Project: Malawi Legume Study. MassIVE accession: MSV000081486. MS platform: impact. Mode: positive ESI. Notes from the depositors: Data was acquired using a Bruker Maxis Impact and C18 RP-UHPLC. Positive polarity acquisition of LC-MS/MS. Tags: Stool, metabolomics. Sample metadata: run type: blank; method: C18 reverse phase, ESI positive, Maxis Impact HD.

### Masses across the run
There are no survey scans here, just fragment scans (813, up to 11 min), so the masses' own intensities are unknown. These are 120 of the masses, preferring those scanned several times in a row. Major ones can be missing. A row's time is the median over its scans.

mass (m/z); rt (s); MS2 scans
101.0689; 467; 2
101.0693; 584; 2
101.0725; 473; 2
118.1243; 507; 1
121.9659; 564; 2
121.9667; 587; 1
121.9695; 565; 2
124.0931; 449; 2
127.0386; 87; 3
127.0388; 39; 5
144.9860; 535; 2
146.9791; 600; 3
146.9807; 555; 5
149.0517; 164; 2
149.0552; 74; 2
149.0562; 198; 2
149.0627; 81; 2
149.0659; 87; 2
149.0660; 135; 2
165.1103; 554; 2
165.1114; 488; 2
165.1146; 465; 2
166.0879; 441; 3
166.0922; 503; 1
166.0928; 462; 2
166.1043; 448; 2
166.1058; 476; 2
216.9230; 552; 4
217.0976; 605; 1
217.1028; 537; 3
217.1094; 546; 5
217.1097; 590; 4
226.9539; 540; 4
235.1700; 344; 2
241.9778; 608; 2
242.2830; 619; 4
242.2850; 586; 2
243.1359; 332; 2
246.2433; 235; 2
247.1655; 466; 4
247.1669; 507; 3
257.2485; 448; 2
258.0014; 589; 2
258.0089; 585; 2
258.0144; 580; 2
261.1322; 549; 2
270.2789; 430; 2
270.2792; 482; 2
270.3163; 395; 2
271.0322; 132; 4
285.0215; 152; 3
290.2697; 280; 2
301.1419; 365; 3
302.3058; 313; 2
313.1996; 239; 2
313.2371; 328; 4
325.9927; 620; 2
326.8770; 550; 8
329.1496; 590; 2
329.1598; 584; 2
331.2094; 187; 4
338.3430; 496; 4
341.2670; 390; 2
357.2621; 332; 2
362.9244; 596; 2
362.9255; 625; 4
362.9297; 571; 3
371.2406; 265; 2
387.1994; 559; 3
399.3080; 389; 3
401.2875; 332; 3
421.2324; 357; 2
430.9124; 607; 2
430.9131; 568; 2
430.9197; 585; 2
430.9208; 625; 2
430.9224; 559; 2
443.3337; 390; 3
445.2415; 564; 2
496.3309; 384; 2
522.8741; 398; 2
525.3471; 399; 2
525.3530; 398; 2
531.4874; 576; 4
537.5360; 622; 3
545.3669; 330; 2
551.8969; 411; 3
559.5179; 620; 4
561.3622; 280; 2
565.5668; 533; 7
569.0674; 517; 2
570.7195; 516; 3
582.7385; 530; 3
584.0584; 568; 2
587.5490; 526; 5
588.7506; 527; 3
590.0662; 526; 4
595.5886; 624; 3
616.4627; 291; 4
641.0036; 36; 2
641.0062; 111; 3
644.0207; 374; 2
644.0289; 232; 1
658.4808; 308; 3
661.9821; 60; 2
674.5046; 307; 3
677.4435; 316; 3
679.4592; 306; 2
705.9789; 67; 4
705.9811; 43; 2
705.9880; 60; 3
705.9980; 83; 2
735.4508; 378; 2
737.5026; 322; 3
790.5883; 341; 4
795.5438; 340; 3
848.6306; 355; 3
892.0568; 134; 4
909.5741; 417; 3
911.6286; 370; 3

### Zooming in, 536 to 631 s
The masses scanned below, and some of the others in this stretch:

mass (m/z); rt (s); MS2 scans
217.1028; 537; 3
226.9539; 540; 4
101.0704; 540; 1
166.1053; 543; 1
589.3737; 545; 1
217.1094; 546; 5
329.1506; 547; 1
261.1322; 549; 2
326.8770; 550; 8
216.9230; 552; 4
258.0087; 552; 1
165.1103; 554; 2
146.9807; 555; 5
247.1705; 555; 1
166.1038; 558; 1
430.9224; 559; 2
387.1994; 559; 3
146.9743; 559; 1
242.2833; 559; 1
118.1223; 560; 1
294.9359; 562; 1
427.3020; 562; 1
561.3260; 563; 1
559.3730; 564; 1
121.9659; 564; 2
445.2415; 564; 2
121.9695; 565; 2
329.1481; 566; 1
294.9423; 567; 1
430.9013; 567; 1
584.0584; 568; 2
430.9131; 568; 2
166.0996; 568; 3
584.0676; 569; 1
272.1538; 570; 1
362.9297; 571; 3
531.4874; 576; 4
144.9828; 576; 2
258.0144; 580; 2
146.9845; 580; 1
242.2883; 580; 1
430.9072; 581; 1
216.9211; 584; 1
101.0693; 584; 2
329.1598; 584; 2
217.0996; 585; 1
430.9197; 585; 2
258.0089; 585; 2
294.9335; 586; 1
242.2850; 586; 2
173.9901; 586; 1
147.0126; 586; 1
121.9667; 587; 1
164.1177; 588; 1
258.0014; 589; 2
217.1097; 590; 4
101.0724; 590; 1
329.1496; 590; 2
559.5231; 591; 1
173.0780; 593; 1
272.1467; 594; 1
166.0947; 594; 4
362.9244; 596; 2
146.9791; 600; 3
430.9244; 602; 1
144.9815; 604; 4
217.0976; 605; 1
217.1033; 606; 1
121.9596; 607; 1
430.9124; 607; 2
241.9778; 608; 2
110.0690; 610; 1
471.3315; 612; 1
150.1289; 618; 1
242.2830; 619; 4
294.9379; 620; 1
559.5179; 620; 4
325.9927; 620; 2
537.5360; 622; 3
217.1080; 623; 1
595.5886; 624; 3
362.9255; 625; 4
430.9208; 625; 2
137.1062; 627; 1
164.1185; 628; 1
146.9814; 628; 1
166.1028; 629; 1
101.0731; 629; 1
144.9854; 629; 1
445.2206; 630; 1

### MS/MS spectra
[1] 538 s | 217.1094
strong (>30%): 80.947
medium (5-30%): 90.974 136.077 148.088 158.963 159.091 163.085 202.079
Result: Reads as inorganic or metal-containing ion. This scan alone may not settle the call.

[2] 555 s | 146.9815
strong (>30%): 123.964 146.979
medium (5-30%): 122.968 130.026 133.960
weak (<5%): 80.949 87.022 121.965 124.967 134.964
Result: Reads as inorganic or metal-containing ion.

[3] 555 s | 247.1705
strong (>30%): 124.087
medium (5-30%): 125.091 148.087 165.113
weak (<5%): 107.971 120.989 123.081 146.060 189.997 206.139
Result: Tentative composition C16H23O2+. This scan alone may not settle the call.

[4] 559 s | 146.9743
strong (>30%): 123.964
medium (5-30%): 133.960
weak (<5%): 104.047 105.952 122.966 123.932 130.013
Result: Reads as inorganic or metal-containing ion.

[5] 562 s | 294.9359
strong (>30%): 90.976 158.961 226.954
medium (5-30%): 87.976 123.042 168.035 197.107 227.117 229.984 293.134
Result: Reads as salt cluster ion.

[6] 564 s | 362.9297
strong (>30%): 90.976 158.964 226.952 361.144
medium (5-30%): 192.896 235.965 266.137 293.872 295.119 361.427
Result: Reads as salt cluster ion.

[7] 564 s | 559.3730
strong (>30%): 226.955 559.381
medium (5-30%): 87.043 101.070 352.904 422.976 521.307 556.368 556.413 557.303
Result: Small ions: 101.070 C4H9N2O+, 87.043 C4H7O2+.

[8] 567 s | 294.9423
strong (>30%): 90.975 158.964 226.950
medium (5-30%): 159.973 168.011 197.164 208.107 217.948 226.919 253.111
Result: Reads as salt cluster ion.

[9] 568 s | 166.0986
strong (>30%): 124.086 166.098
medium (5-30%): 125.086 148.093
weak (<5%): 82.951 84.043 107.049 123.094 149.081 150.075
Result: Tentative composition C8H12N3O+. This scan alone may not settle the call.
Assigned peaks:
  m/z 166.098 precursor
  m/z 124.086 C6H10N3+ (C2H2O lost)

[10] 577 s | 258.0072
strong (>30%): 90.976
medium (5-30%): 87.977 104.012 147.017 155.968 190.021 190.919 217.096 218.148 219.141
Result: Reads as inorganic or metal-containing ion. This scan alone may not settle the call.

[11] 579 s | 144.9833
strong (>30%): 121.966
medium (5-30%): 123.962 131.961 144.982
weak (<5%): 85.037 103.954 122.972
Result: Tentative composition C5H2N2NaS+. The call may need more than this one scan. Some main peaks are unassigned, so the spectrum may be mixed.

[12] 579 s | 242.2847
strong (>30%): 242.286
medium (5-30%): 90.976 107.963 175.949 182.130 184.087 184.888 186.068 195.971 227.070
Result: Tentative composition C16H36N+.

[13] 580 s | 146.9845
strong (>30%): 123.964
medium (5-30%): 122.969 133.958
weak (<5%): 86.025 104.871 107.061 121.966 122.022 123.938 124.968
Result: Reads as inorganic or metal-containing ion.

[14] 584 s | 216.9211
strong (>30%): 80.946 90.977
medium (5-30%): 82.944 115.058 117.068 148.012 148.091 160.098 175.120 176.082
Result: Tentative composition C5H4Cl3O3+. This scan alone may not settle the call.

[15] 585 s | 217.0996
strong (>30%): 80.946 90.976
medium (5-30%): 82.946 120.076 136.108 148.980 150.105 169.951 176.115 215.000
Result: Reads as inorganic or metal-containing ion. This scan alone may not settle the call.

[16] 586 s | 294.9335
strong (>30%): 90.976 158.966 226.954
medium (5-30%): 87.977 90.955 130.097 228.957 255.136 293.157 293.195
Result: Reads as inorganic or metal-containing ion.

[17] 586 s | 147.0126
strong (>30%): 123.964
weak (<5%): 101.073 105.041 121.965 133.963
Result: Reads as inorganic or metal-containing ion.

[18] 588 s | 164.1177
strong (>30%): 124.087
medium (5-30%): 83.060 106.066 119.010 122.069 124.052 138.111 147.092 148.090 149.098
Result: Likely formula C9H13N3 ([M+H]+, ion C9H14N3+). This scan alone may not settle the call.
Assigned peaks:
  m/z 147.092 C9H11N2+ (NH3 lost)
  m/z 124.087 C6H10N3+ (C3H4 lost)
  m/z 106.066 C7H8N+ (C2H6N2 lost)
  m/z 83.060 C4H7N2+ (C5H7N lost)

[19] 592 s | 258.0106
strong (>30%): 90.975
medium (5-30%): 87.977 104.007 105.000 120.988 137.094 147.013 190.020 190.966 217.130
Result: Reads as inorganic or metal-containing ion. This scan alone may not settle the call.

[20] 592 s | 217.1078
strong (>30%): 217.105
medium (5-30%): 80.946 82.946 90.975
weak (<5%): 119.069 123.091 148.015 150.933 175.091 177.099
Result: Reads as inorganic or metal-containing ion.

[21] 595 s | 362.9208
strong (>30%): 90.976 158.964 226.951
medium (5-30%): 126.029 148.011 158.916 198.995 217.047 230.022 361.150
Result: Reads as inorganic or metal-containing ion.

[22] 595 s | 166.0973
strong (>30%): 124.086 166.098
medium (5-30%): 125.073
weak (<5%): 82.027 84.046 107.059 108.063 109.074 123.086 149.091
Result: Tentative composition C8H12N3O+. This scan alone may not settle the call.
Ranked candidates for C8H11N3O [M+H]+:
  CC(=O)Nc1cnc(C)nc1C (in silico) (0.05)
  N-(2,5-dimethylpyrimidin-4-yl)acetamide, CC(=O)Nc1nc(C)ncc1C (in silico) (0.04)
  N-(4,6-dimethylpyrimidin-2-yl)acetamide, CC(=O)Nc1nc(C)cc(C)n1 (0.04)
  1-(4,6-dimethyl-1,3,5-triazin-2-yl)propan-2-one, CC(=O)Cc1nc(C)nc(C)n1 (0.04)
  not listed (0.83)
Assigned peaks:
  m/z 166.098 precursor
  m/z 124.086 C6H10N3+ (C2H2O lost)

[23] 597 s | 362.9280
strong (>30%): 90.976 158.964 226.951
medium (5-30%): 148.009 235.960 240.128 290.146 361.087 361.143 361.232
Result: Reads as salt cluster ion.

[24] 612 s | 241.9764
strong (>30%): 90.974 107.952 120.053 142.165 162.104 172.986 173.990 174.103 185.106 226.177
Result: Tentative composition C10H6Cl2NO2+. This scan alone may not settle the call.

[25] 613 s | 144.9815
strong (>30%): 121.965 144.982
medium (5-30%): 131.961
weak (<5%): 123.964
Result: Reads as inorganic or metal-containing ion.

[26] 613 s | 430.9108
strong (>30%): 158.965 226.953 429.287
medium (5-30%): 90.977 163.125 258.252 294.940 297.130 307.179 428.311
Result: Reads as salt cluster ion. This scan alone may not settle the call.

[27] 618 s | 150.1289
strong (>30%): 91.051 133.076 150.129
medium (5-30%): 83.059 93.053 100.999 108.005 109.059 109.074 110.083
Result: No confident match or formula.

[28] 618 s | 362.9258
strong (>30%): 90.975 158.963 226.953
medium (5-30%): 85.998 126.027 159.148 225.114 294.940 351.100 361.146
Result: Reads as salt cluster ion.

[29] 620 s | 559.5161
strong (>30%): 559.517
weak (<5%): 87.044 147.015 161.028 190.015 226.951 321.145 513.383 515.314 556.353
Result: Tentative composition C34H68N2NaO2+. This ion alone may not settle the call.

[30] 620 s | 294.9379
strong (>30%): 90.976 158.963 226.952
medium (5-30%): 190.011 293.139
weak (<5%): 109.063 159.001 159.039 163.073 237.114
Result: Reads as salt cluster ion.

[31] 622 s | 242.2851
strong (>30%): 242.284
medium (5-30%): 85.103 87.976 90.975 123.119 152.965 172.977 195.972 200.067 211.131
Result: Tentative composition C16H36N+. This scan alone may not settle the call.

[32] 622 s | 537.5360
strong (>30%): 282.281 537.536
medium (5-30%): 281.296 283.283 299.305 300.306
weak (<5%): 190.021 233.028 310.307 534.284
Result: [M+H]+ of C34H68N2O2; a weak lead is N-[2-(hexadecanoylamino)ethyl]hexadecanamide, CCCCCCCCCCCCCCCC(=O)NCCNC(=O)CCCCCCCCCCCCCCC or something close to it. This scan alone may not settle the call.
Assigned peaks:
  m/z 537.536 precursor
  m/z 299.305 C18H39N2O+
  m/z 282.281 C18H36NO+
  m/z 281.296 C18H37N2+

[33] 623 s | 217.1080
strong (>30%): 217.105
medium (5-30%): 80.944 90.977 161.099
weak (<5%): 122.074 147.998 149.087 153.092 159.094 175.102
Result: Reads as inorganic or metal-containing ion. This scan alone may not settle the call.

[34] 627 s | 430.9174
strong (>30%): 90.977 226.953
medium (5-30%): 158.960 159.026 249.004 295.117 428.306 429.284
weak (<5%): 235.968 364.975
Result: Reads as salt cluster ion.

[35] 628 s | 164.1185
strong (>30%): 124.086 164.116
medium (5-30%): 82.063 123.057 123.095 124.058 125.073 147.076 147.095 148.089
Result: Tentative composition C9H14N3+. This scan alone may not settle the call.
Assigned peaks:
  m/z 124.086 C6H10N3+ (C3H4 lost)

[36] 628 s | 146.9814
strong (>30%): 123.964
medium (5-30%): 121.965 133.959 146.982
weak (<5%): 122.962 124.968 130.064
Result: Reads as inorganic or metal-containing ion.

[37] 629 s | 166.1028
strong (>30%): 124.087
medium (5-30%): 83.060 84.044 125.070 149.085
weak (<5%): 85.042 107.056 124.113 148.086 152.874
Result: No confident match or formula.

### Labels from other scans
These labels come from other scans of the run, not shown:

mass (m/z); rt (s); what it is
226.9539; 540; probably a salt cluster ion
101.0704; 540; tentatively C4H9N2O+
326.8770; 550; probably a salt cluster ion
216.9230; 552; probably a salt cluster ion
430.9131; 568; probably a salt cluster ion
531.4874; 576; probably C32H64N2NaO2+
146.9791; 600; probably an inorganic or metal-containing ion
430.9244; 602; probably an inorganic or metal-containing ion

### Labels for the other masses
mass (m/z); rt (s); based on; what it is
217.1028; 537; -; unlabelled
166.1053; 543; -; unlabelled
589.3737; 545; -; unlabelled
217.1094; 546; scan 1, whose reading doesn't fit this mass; unlabelled
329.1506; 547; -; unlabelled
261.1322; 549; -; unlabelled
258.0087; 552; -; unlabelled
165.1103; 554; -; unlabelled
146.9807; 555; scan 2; probably an inorganic or metal-containing ion
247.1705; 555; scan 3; tentatively C16H23O2+
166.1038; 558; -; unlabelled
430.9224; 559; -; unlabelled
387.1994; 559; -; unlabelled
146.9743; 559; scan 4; probably an inorganic or metal-containing ion
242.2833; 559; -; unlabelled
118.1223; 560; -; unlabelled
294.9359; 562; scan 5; probably a salt cluster ion
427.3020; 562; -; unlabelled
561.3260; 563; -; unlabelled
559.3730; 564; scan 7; unlabelled
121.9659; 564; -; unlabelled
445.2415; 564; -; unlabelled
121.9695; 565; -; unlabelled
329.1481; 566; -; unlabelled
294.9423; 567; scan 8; probably a salt cluster ion
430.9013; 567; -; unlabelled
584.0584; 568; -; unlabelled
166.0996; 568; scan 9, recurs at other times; tentatively C8H12N3O+ (perhaps background, or a peak's tail)
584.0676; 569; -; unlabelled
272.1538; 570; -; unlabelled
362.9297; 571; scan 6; probably a salt cluster ion
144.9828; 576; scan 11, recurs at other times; tentatively C5H2N2NaS+ (the spectrum may be mixed) (perhaps background, or a peak's tail)
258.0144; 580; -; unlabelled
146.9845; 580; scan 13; probably an inorganic or metal-containing ion
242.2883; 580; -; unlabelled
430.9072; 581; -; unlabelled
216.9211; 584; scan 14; tentatively C5H4Cl3O3+
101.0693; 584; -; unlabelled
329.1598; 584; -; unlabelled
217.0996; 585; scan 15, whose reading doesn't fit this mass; unlabelled
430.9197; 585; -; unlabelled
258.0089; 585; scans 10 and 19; probably an inorganic or metal-containing ion
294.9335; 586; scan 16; probably an inorganic or metal-containing ion
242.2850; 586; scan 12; tentatively C16H36N+
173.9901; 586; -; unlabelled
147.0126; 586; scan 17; probably an inorganic or metal-containing ion
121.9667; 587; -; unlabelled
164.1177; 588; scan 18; probably C9H13N3 [M+H]+
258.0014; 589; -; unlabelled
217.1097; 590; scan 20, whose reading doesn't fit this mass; unlabelled
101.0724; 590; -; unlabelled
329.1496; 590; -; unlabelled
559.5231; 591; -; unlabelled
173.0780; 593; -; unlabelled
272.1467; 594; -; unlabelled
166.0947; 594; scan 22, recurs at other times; tentatively C8H12N3O+ (perhaps background, or a peak's tail)
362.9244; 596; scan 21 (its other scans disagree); probably an inorganic or metal-containing ion
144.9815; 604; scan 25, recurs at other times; probably an inorganic or metal-containing ion (perhaps background, or a peak's tail)
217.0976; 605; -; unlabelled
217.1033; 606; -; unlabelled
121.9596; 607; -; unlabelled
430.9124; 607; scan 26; probably a salt cluster ion
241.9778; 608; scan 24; tentatively C10H6Cl2NO2+
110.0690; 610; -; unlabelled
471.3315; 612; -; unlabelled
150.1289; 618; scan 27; unlabelled
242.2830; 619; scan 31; tentatively C16H36N+
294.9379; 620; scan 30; probably a salt cluster ion
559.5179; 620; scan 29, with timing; probably [M+Na]+ of the molecule that gives 537.5360 (tentatively N-[2-(hexadecanoylamino)ethyl]hexadecanamide or an isomer), usually a lab contaminant
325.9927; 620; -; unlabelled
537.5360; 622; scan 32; tentatively N-[2-(hexadecanoylamino)ethyl]hexadecanamide or an isomer, C34H68N2O2 [M+H]+, usually a lab contaminant
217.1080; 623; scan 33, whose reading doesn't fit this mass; unlabelled
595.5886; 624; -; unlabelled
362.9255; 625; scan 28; probably a salt cluster ion
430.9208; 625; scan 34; probably a salt cluster ion
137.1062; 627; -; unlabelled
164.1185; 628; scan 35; tentatively C9H14N3+
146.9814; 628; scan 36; probably an inorganic or metal-containing ion
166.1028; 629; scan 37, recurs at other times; unlabelled (perhaps background, or a peak's tail)
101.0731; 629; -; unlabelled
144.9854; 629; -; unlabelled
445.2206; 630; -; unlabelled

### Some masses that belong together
- At 622 s, 2 masses probably come from one molecule, tentatively N-[2-(hexadecanoylamino)ethyl]hexadecanamide or an isomer (C34H68N2O2), usually a lab contaminant: 537.5360 [M+H]+ and 559.5179 [M+Na]+.